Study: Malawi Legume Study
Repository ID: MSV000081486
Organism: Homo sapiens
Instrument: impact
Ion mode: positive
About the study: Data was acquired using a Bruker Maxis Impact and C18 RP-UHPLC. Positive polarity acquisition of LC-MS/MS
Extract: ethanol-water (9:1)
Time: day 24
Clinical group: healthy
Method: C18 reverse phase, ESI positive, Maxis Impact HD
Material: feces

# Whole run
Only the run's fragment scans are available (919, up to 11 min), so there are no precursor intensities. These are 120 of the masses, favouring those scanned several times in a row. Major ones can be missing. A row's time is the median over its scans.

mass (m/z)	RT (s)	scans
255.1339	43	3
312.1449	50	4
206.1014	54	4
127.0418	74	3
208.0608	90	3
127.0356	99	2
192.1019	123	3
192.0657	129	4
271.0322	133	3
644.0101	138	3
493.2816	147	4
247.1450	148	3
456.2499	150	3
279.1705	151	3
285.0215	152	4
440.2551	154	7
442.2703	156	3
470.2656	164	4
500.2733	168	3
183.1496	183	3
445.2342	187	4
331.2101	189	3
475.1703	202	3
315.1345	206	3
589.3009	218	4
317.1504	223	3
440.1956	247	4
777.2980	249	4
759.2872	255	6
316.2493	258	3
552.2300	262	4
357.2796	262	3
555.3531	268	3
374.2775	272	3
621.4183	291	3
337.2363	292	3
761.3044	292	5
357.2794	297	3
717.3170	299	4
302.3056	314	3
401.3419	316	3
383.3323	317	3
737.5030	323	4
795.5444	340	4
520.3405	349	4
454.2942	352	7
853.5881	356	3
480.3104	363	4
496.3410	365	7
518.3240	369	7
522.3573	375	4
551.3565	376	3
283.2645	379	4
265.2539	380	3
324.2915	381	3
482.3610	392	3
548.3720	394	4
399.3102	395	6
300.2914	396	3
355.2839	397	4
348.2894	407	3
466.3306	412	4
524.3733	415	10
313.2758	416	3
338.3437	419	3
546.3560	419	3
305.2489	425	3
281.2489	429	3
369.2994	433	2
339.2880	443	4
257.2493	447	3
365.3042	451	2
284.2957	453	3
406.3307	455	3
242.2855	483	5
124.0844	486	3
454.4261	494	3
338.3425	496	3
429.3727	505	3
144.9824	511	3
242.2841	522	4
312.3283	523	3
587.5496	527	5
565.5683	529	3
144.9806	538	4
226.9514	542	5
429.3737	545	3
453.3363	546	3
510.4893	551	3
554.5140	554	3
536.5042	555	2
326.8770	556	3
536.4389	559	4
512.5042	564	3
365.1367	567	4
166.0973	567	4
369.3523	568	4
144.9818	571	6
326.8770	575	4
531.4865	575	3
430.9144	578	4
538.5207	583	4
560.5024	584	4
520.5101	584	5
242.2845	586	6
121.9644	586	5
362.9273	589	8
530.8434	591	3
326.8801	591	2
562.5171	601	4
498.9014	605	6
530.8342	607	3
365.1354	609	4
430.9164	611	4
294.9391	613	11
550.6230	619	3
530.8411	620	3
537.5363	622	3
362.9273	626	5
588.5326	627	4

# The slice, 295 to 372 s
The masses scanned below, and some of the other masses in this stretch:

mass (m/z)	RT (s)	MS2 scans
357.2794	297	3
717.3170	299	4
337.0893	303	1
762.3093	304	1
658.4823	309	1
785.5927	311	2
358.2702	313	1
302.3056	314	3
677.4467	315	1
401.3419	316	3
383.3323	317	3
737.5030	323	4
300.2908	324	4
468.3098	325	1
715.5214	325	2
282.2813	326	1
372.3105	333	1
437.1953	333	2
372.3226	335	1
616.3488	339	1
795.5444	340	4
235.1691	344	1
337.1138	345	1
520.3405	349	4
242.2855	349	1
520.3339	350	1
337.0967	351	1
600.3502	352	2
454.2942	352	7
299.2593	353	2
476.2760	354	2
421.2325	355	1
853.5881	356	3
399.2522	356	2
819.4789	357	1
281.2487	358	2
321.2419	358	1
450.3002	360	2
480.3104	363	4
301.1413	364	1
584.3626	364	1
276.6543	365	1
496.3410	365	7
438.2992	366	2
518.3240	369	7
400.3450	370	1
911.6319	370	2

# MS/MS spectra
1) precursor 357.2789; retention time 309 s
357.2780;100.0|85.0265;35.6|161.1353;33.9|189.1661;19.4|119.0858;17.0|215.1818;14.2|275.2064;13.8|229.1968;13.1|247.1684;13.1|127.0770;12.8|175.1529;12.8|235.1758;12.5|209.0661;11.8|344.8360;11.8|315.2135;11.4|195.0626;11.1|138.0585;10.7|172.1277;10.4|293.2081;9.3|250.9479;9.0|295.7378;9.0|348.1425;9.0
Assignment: Ion formula probably C24H37O2+. Some main peaks are unassigned, so the spectrum may be mixed.

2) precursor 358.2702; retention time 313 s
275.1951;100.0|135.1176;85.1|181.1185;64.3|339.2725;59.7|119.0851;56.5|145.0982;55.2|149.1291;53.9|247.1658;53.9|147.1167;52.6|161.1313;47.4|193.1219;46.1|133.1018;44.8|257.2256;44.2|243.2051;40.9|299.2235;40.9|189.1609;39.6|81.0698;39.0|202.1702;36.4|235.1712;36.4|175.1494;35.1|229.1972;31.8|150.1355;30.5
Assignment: Fragments with one fitting formula: 147.1167 C11H15+, 135.1176 C10H15+, 133.1018 C10H13+, 81.0698 C6H9+. Formula candidates: C18H36N3O4+ 0.35. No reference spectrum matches.

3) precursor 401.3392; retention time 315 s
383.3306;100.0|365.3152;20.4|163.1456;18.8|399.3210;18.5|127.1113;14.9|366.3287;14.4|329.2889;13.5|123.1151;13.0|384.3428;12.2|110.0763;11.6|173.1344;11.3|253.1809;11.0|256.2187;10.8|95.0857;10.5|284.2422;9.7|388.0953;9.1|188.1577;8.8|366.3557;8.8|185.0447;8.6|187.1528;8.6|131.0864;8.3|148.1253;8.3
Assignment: Composition C27H45O2+; not identified further. A better scan would help confirm this. Estimated probability 0.98.
Fragment ions:
  95.0857 C7H11+
  127.1113 C8H15O+
  131.0864 C10H11+
  383.3306 C27H43O+ loss of H2O
Possible structures for C27H44O2 [M+H]+ (probability):
  alfacalcidol, C=C1C(=CC=C2CCCC3(C)C2CCC3C(C)CCCC(C)C)CC(O)CC1O (22%)
  3beta-hydroxy-5-cholesten-26-al, CC(C=O)CCCC(C)C1CCC2C3CC=C4CC(O)CCC4(C)C3CCC12C (14%)
  cholesta-5,7-dien-3beta,25-diol, CC(CCCC(C)(C)O)C1CCC2C3=CC=C4CC(O)CCC4(C)C3CCC21C (13%)
  25-epoxycholesterol, CC(CCC1OC1(C)C)C1CCC2C3CC=C4CC(O)CCC4(C)C3CCC12C (10%)
  other (41%)

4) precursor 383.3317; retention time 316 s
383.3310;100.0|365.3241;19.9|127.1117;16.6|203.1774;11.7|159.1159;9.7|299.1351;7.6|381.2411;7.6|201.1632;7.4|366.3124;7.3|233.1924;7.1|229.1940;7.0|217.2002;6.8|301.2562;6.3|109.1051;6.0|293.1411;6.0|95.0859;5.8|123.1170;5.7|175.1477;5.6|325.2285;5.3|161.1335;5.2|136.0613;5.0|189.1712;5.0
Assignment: Composition C27H43O+; not identified further.

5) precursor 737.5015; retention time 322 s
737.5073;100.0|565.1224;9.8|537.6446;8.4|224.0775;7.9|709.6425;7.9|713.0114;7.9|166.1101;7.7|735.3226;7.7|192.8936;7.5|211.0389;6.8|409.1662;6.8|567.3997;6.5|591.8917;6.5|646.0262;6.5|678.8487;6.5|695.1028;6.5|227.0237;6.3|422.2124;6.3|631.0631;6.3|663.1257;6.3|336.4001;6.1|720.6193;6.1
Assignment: Composition C36H74NaO13+; not identified further. This ion alone may not settle the call.

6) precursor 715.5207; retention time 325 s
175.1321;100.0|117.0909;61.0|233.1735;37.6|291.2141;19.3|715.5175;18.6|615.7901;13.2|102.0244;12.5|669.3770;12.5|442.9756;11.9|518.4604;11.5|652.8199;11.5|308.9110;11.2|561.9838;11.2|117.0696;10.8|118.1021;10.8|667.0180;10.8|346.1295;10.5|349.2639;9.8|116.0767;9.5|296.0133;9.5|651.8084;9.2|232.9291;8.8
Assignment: Ion formula probably C36H75O13+. Estimated probability 0.79.
Fragment ions:
  117.0696 C9H9+
  117.0909 C6H13O2+
  175.1321 C9H19O3+
  233.1735 C12H25O4+
  715.5175 C36H75O13+ (precursor)

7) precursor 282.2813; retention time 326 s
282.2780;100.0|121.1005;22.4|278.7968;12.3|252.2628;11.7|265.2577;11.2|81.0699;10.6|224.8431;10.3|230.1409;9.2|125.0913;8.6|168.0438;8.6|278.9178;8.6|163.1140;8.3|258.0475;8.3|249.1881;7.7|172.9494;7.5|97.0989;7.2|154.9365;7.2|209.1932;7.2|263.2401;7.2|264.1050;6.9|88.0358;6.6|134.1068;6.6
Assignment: Ion formula probably C18H36NO+. A better scan would help confirm this.

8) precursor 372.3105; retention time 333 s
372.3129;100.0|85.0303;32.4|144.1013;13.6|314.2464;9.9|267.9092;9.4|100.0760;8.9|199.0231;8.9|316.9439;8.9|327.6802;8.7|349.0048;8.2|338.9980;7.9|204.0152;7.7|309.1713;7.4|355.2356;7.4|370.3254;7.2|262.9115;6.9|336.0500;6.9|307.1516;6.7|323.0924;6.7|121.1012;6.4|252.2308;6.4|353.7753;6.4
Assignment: Ion formula probably C21H42NO4+.

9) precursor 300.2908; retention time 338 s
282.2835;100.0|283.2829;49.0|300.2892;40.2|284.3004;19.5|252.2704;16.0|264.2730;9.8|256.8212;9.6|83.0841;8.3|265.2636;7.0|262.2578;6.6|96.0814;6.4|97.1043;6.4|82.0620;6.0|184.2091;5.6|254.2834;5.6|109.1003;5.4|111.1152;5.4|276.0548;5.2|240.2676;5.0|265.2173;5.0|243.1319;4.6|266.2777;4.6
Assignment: C18H38NO2+; most likely C18H37NO2 as [M+H]+. No structure assigned.

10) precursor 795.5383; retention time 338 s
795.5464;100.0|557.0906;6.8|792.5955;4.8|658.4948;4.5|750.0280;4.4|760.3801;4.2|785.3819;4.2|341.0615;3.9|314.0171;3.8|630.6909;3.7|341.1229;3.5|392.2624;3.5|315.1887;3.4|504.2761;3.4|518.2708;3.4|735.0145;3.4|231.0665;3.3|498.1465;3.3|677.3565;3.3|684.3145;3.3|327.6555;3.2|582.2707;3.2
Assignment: Ion formula probably C39H80NaO14+. This ion alone may not settle the call.

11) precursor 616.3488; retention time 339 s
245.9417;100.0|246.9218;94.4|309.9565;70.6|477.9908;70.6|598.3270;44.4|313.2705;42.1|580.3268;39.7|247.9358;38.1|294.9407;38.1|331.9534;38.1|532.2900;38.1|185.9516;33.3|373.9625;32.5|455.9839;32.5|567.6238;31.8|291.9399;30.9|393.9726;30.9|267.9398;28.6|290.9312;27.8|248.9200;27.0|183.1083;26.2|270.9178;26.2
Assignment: Mass differences fit 2 H2O to 580.3268. Formula: undetermined. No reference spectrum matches.

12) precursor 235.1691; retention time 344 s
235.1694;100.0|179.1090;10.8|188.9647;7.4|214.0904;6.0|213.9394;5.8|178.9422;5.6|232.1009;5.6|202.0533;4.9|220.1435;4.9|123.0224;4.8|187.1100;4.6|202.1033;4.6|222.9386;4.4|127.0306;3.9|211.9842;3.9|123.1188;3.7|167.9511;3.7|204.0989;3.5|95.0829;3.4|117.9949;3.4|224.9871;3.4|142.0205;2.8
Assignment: Ion formula probably C15H23O2+. A better scan would help confirm this.

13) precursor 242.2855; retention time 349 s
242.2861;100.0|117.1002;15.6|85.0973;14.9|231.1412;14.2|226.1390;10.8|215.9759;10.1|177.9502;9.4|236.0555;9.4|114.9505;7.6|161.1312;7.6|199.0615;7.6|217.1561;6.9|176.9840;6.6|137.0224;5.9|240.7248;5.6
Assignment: Composition C16H36N+; not identified further. A better scan would help confirm this.

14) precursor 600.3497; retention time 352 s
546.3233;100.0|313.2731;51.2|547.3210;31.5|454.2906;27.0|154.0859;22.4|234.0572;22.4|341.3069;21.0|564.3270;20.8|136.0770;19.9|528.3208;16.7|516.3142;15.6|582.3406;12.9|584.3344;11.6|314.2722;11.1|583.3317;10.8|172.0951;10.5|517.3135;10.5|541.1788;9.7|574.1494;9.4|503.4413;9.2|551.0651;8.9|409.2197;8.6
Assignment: Mass differences fit H2O to 582.3406, 2 H2O to 564.3270, C6H10O4 to 454.2906. Fragments with one fitting formula: 136.0770 C8H10NO+. Often a marker: 136.0770 (tyrosine immonium); isomers are possible. Formula candidates: C29H50N3O10+ 0.30. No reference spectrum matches.

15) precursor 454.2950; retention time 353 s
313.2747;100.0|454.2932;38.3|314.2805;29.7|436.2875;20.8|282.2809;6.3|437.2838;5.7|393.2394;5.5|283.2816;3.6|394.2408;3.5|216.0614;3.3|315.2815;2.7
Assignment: Lipid LPE 16:0 (C21H44NO7P, [M+H]+), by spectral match. The spectrum gives chain length, not branching or attachment site. Belongs to lysophosphatidylethanolamine.
Fragment ions:
  282.2809 C18H36NO+
  313.2747 C19H37O3+
  393.2394 C19H38O6P+ loss of C2H7NO
  454.2932 C21H45NO7P+ (precursor)

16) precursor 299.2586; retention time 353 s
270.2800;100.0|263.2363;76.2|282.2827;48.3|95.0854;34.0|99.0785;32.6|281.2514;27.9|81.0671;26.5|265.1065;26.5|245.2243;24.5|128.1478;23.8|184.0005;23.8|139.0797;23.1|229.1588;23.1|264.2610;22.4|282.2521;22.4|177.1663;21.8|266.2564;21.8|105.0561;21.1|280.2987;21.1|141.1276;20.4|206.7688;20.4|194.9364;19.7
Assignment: Composition C18H35O3+; not identified further. Some main peaks are unassigned, so the spectrum may be mixed.

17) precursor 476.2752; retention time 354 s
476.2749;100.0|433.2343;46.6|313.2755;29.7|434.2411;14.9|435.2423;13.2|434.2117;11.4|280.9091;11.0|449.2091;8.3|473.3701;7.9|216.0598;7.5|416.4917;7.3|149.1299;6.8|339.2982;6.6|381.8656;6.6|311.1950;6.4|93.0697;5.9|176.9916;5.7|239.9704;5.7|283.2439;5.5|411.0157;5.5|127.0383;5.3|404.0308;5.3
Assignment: Appears at about the same time as scan 15, and together they fit one molecule, C21H44NO7P, as [M+H]+ there and [M+Na]+ here. That would make the ion C21H44NNaO7P+.
Fragment ions:
  93.0697 C7H9+
  127.0383 C6H7O3+
  176.9916 C3H7NaO5P+
  313.2755 C19H37O3+
  433.2343 C19H39NaO7P+ loss of C2H5N
  476.2749 C21H44NNaO7P+ (precursor)

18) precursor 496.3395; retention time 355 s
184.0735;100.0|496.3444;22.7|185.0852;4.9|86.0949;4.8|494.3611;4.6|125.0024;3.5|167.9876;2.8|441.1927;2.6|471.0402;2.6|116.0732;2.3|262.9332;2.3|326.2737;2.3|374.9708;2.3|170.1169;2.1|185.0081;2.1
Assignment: Composition C24H51NO7P+; not identified further. A better scan would help confirm this. Estimated probability 0.97.
Fragment ions:
  184.0735 C5H15NO4P+
  496.3444 C24H51NO7P+ (precursor)

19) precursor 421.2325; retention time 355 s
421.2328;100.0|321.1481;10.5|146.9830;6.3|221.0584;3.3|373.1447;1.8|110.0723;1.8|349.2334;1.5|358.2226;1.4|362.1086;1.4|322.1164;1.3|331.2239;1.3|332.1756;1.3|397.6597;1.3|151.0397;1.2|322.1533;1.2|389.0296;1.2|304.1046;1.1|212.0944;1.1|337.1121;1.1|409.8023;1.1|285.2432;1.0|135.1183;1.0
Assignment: Composition C18H39NaO7P+; not identified further.

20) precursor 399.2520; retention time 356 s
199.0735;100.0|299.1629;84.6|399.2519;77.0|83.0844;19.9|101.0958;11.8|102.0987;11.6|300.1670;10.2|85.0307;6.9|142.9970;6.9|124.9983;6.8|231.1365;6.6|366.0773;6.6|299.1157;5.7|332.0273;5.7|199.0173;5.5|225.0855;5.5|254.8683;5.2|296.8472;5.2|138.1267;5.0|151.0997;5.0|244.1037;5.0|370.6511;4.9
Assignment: Likely Tri(butoxyethyl)phosphate, CCCCOCCOP(=O)(OCCOCCCC)OCCOCCCC or a close isomer (C18H39O7P, [M+H]+). Estimated probability 0.83. Likely class: Organic phosphoric acids and derivatives. A better scan would help confirm this.
Fragment ions:
  83.0844 C6H11+
  101.0958 C6H13O+
  199.0735 C6H16O5P+
  299.1629 C12H28O6P+
  399.2519 C18H40O7P+ (precursor)
Possible structures for C18H39O7P [M+H]+ (probability):
  Tri(butoxyethyl)phosphate, CCCCOCCOP(=O)(OCCOCCCC)OCCOCCCC (57%)
  tris[1-(2-methylpropoxy)ethyl] phosphate, CC(C)COC(C)OP(=O)(OC(C)OCC(C)C)OC(C)OCC(C)C (10%)
  other (33%)

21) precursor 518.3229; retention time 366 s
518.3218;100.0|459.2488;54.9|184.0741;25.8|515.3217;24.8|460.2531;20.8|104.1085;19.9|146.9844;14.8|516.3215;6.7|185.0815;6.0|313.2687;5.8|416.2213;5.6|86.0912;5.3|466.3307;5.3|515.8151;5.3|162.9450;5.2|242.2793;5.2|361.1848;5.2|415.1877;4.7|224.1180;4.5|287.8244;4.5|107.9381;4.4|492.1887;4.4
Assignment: Likely the lipid LPC 16:0 (C24H50NO7P, [M+Na]+). Estimated probability 0.74.
Fragment ions:
  146.9844 C4H4O4P+
  185.0815 C9H13O4+
  459.2488 C21H41NaO7P+ loss of C3H9N
  466.3307 C23H49NO6P+ loss of CHNaO
  518.3218 C24H50NNaO7P+ (precursor)

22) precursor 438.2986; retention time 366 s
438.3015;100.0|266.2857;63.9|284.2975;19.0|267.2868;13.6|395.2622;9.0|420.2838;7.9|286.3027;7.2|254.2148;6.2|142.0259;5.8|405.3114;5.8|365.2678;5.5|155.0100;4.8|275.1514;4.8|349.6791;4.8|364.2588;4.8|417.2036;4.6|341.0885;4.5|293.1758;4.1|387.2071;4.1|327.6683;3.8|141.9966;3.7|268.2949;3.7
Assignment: Tentatively the lipid LPE O-16:1 (C21H44NO6P, [M+H]+). Estimated probability 0.63.
Fragment ions:
  142.0259 C2H9NO4P+
  155.0100 C3H8O5P+
  266.2857 C18H36N+
  364.2588 C18H39NO4P+ loss of C3H6O2
  438.3015 C21H45NO6P+ (precursor)

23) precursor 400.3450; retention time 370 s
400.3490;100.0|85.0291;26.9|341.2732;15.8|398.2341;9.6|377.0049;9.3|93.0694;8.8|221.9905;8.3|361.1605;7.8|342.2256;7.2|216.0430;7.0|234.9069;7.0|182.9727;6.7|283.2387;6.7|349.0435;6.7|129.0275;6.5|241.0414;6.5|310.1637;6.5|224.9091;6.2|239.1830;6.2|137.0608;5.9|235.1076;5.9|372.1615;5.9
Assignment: Mass differences fit C3H9N to 341.2732. Fragments with one fitting formula: 85.0291 C4H5O2+. Formula: undetermined. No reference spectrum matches.

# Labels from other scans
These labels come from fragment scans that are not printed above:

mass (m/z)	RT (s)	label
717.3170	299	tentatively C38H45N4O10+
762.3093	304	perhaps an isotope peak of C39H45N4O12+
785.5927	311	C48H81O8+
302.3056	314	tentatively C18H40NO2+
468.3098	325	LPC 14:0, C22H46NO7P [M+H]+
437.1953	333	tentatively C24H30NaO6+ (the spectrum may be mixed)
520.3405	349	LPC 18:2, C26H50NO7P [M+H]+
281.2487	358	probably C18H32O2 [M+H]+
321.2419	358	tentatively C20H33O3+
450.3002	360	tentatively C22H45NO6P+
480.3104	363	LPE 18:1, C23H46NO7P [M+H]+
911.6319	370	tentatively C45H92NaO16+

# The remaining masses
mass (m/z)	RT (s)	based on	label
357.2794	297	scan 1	tentatively C24H37O2+ (the spectrum may be mixed)
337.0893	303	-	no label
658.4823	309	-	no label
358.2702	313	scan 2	no label
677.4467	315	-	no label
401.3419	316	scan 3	probably C27H45O2+
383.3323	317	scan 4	probably C27H43O+
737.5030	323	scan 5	probably C36H74NaO13+
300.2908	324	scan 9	probably C18H37NO2 [M+H]+
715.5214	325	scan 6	tentatively C36H75O13+
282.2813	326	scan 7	tentatively C18H36NO+
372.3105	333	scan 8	tentatively C21H42NO4+
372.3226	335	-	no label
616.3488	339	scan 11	no label
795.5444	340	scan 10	tentatively C39H80NaO14+
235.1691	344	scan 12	tentatively C15H23O2+
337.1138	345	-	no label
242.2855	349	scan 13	probably C16H36N+
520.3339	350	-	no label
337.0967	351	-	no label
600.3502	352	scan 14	no label
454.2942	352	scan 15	putatively LPE 16:0, C21H44NO7P [M+H]+
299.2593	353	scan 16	probably C18H35O3+ (the spectrum may be mixed)
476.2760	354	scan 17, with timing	probably [M+Na]+ of the molecule that gives 454.2942 (putatively LPE 16:0)
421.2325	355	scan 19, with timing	probably [M+Na]+ of the molecule that gives 399.2522 (likely Tri(butoxyethyl)phosphate or an isomer), usually a lab contaminant
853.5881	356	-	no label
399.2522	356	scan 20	likely Tri(butoxyethyl)phosphate or an isomer, C18H39O7P [M+H]+, usually a lab contaminant
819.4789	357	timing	probably [2M+Na]+ of the molecule that gives 399.2522 (likely Tri(butoxyethyl)phosphate or an isomer), usually a lab contaminant
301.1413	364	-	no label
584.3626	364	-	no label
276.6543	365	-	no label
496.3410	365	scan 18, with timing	probably [M+H]+ of the molecule that gives 518.3240 (likely LPC 16:0)
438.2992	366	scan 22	tentatively LPE O-16:1, C21H44NO6P [M+H]+
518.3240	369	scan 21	likely LPC 16:0, C24H50NO7P [M+Na]+
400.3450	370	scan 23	no label

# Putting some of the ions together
- At 352 s, 2 masses probably come from one molecule, putatively LPE 16:0 (C21H44NO7P): 454.2942 [M+H]+ and 476.2760 [M+Na]+.
- At 356 s, 3 masses probably come from one molecule, likely Tri(butoxyethyl)phosphate or an isomer (C18H39O7P), usually a lab contaminant: 399.2522 [M+H]+, 421.2325 [M+Na]+ and 819.4789 [2M+Na]+.
- At 369 s, 2 masses probably come from one molecule, likely LPC 16:0 (C24H50NO7P): 518.3240 [M+Na]+ and 496.3410 [M+H]+.